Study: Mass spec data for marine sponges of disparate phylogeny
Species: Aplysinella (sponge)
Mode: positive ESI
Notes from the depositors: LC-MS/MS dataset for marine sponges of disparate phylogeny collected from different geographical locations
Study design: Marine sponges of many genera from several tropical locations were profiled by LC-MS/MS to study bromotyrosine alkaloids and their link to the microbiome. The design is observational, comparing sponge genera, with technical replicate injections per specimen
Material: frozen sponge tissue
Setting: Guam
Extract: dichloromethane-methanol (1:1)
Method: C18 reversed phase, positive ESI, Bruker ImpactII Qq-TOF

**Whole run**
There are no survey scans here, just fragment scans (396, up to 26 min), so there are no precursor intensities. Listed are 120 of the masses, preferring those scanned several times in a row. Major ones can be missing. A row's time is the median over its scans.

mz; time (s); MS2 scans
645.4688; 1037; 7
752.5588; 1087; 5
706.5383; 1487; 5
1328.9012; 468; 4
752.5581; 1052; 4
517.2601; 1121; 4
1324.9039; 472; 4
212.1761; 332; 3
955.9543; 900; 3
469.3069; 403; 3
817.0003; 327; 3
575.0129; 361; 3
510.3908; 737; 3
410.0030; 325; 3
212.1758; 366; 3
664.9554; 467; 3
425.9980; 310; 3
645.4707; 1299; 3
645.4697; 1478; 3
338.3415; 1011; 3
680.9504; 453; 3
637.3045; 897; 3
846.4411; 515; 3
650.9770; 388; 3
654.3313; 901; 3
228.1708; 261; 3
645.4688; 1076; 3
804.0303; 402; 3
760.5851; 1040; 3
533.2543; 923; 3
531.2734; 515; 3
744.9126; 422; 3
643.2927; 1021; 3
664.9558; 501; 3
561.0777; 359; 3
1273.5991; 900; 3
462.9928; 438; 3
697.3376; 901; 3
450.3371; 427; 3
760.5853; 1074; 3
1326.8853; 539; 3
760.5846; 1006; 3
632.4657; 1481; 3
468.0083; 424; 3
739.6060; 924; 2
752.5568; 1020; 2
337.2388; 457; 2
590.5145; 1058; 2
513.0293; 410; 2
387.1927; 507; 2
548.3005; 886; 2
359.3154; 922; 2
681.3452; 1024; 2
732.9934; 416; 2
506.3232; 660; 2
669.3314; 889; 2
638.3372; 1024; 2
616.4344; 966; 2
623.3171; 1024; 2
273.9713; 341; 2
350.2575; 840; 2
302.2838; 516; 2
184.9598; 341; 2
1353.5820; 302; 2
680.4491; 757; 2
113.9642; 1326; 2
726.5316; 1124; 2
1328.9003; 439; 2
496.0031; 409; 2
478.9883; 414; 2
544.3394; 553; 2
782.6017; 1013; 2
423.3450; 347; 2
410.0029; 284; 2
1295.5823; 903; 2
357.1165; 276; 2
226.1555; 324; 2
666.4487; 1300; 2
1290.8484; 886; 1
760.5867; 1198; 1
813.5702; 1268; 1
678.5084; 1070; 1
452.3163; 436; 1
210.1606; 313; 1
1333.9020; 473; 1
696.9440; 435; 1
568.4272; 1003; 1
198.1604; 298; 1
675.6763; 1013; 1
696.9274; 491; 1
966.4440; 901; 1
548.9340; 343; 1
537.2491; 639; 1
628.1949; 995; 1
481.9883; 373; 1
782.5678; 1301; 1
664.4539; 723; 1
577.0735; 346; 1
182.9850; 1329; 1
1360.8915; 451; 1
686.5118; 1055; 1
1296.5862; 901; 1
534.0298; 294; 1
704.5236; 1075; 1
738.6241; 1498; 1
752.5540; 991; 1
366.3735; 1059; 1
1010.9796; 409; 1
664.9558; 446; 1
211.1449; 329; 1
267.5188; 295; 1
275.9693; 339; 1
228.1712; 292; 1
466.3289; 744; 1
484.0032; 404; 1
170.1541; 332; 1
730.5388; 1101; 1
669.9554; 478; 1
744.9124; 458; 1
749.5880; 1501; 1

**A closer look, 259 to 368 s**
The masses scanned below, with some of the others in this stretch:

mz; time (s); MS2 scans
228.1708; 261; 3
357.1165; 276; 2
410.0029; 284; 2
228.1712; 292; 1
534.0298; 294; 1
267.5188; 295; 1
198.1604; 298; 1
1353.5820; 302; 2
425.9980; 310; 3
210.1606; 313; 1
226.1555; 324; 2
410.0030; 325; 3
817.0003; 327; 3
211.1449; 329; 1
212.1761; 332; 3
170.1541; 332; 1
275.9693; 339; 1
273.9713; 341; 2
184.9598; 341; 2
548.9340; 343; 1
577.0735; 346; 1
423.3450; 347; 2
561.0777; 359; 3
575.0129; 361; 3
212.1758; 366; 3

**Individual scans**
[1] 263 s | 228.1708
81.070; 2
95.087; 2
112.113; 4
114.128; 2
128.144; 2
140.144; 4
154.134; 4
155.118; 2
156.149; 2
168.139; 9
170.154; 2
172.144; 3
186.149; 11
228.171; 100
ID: Likely formula C11H21N3O2 ([M+H]+, ion C11H22N3O2+). (p = 0.81).
Assigned peaks: 81.070: C6H9+ | 95.087: C7H11+ | 112.113: C7H14N+ | 114.128: C7H16N+ | 128.144: C8H18N+ | 140.144: C9H18N+ (loss of C2H4N2O2) | 154.134: C8H16N3+ (loss of C3H6O2) | 155.118: C8H15N2O+ (loss of C3H7NO) | 156.149: C8H18N3+ (loss of C3H4O2) | 168.139: C10H18NO+ (loss of CH4N2O) | 170.154: C10H20NO+ (loss of CH2N2O) | 172.144: C8H18N3O+ (loss of C3H4O) | 186.149: C10H20NO2+ (loss of CH2N2) | 228.171: precursor

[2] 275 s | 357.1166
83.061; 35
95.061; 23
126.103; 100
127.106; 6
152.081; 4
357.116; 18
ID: Small ions: 95.061 C5H7N2+, 83.061 C4H7N2+.

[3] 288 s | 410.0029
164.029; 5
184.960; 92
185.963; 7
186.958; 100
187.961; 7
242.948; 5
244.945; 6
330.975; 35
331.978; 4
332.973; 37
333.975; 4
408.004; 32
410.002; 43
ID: Likely inorganic or metal-containing ion. (p = 0.80)

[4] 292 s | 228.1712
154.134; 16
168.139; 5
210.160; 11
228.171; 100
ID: Tentative composition C14H23NNa+. Another ion of the same compound would help confirm this.

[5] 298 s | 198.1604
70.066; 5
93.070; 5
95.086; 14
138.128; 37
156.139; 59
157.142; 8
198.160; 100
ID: Likely formula C10H19N3O ([M+H]+, ion C10H20N3O+). (p = 0.90).
Assigned peaks: 70.066: C4H8N+ | 93.070: C7H9+ | 95.086: C7H11+ | 138.128: C9H16N+ (loss of CH4N2O) | 156.139: C9H18NO+ (loss of CH2N2) | 198.160: precursor

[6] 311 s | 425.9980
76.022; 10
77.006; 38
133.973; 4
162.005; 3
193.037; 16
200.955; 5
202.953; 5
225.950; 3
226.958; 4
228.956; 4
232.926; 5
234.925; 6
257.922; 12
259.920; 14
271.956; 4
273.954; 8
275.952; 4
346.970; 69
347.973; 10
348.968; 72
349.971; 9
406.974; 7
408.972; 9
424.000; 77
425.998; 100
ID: Likely inorganic or metal-containing ion. (p = 0.80)

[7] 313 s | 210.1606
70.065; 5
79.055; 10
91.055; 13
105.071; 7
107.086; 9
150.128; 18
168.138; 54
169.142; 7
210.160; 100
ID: Likely formula C11H19N3O ([M+H]+, ion C11H20N3O+). (p = 0.88).
Assigned peaks: 70.065: C4H8N+ | 79.055: C6H7+ | 91.055: C7H7+ | 105.071: C8H9+ | 107.086: C8H11+ | 150.128: C10H16N+ (loss of CH4N2O) | 168.138: C10H18NO+ (loss of CH2N2) | 210.160: precursor

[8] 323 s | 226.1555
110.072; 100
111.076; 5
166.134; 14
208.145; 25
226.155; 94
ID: Likely formula C11H19N3O2 ([M+H]+, ion C11H20N3O2+). (p = 0.99).
Assigned peaks: 110.072: C5H8N3+ | 166.134: C9H16N3+ (loss of C2H4O2) | 208.145: C11H18N3O+ (loss of H2O) | 226.155: precursor

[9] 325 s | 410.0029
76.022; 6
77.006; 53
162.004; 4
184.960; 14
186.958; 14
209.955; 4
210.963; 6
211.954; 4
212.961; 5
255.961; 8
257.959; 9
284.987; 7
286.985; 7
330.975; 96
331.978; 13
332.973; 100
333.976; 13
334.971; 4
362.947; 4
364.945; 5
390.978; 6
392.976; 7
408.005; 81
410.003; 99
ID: Likely inorganic or metal-containing ion. (p = 0.80)

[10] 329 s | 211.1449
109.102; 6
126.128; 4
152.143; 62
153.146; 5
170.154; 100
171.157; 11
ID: Small ions: 152.143 C10H18N+, 109.102 C8H13+.

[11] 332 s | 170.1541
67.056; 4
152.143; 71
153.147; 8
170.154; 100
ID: Composition C10H20NO+; not identified further. Possibly formed in the source. (p = 1.00).
Assigned peaks: 152.143: C10H18N+ (loss of H2O) | 170.154: precursor

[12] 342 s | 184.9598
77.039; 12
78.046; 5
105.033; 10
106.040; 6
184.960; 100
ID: Likely formula C7H5BrO ([M+H]+, ion C7H6BrO+). (p = 0.97).
Candidates for C7H5BrO [M+H]+, with the chance of each: 0.21 2-bromocyclohepta-2,4,6-trien-1-one, O=c1cccccc1Br | 0.07 3-bromocyclohepta-2,4,6-trien-1-one, O=c1ccccc(Br)c1 | 0.72 something else
Assigned peaks: 77.039: C6H5+ | 105.033: C7H5O+ (loss of HBr) | 184.960: precursor

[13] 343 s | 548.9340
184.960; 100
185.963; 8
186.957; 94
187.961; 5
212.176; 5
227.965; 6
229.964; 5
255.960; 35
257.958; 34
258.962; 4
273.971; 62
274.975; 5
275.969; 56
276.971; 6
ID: Likely inorganic or metal-containing ion. (p = 0.80)

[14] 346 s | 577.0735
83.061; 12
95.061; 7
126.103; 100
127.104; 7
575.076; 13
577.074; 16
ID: Small ions: 95.061 C5H7N2+, 83.061 C4H7N2+.

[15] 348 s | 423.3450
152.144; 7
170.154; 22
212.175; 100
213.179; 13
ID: Tentative composition C22H43N6O2+. Another ion of the same compound would help confirm this. (p = 0.64).
Assigned peaks: 152.144: C10H18N+ | 170.154: C10H20NO+ | 212.175: C11H22N3O+

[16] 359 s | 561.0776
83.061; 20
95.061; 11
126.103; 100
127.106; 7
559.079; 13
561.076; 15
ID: Small ions: 95.061 C5H7N2+, 83.061 C4H7N2+.

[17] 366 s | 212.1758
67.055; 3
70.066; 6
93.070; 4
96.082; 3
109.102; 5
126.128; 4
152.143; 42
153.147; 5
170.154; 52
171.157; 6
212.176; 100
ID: Likely formula C11H21N3O ([M+H]+, ion C11H22N3O+). (p = 0.76).
Candidates for C11H21N3O [M+H]+, with the chance of each: 0.41 6-epi-monanchorin, CCCCCC1OC2CCC1NC(=N)N2 | 0.13 5-pentyl-9-oxa-2,4-diazabicyclo[4.2.1]non-2-en-3-amine, CCCCCC1N=C(N)NC2CCC1O2 | 0.46 something else
Assigned peaks: 67.055: C5H7+ | 70.066: C4H8N+ | 93.070: C7H9+ | 96.082: C6H10N+ | 109.102: C8H13+ | 126.128: C8H16N+ (loss of C3H6N2O) | 152.143: C10H18N+ (loss of CH4N2O) | 170.154: C10H20NO+ (loss of CH2N2) | 212.176: precursor

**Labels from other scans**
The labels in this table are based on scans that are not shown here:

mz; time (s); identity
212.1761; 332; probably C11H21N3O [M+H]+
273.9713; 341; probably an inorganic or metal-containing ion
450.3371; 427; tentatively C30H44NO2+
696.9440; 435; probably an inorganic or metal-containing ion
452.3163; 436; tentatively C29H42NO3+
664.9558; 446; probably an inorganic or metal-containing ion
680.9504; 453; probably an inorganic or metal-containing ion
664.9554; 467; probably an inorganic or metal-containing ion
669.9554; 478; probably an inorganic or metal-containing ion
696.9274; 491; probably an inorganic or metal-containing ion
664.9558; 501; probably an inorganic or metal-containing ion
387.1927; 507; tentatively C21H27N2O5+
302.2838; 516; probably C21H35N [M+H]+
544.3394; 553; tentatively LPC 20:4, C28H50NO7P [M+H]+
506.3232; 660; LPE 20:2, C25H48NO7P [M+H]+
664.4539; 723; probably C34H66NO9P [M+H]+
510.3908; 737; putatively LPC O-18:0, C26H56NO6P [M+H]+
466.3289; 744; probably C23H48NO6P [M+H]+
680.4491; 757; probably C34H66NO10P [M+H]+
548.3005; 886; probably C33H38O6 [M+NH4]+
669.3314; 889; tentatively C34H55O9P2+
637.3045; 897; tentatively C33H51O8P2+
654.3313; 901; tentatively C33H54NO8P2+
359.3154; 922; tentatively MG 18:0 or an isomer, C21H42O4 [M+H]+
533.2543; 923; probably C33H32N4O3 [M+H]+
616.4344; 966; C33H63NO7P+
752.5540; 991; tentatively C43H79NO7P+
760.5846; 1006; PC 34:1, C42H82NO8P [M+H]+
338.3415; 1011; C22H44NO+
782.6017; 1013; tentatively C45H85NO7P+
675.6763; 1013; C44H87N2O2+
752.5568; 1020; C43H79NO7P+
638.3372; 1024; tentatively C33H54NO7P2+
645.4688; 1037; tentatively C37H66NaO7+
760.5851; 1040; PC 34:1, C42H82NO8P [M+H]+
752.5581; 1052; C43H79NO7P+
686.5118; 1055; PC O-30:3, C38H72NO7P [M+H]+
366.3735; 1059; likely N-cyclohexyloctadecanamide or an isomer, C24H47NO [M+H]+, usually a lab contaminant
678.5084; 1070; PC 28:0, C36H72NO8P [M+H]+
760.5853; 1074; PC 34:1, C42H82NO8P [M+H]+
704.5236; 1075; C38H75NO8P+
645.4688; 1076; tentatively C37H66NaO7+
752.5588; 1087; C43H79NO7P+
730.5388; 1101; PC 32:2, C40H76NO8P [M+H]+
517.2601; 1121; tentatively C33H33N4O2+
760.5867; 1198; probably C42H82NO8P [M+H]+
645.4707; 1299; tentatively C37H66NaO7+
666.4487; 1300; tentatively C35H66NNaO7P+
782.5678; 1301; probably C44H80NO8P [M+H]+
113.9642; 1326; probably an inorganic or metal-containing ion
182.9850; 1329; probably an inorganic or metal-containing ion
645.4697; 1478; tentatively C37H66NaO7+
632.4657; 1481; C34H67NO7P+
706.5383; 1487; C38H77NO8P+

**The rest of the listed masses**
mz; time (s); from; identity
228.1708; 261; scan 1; probably C11H21N3O2 [M+H]+
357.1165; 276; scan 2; unlabelled
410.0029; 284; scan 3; probably an inorganic or metal-containing ion
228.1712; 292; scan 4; tentatively C14H23NNa+
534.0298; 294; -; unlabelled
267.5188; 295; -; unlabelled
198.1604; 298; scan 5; probably C10H19N3O [M+H]+
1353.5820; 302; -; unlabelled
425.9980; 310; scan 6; probably an inorganic or metal-containing ion
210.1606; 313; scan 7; probably C11H19N3O [M+H]+
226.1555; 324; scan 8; probably C11H19N3O2 [M+H]+
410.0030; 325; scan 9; probably an inorganic or metal-containing ion
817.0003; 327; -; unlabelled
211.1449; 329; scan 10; unlabelled
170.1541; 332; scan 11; C10H20NO+
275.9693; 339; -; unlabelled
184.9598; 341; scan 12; probably C7H5BrO [M+H]+
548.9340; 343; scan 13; probably an inorganic or metal-containing ion
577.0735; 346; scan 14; unlabelled
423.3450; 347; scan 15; tentatively C22H43N6O2+
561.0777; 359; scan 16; unlabelled
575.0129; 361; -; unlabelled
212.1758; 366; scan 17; probably C11H21N3O [M+H]+
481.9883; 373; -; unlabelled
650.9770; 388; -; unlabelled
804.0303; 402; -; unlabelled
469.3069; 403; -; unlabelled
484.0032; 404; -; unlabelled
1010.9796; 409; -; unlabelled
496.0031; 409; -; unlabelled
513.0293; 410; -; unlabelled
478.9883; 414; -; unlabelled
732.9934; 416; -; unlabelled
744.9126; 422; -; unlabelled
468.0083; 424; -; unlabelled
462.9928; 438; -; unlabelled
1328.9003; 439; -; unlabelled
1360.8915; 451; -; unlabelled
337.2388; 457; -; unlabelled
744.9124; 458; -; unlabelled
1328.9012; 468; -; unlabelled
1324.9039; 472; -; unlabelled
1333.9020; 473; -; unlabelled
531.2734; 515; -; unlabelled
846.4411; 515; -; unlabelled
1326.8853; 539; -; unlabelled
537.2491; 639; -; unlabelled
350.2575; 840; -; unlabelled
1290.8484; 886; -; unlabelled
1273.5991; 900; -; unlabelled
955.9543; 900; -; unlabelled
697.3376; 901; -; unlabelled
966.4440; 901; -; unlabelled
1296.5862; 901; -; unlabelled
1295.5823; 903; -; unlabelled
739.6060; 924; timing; probably [2M+Na]+ of the molecule that gives 359.3154 (tentatively MG 18:0 or an isomer)
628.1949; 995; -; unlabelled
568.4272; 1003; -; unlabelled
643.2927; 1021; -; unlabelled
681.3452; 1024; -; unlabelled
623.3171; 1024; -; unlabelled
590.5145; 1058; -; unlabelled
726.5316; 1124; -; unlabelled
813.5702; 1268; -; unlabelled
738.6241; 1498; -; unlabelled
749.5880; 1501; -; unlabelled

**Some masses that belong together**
- At 922 s, 2 masses probably come from one molecule, tentatively MG 18:0 or an isomer (C21H42O4): 359.3154 [M+H]+ and 739.6060 [2M+Na]+.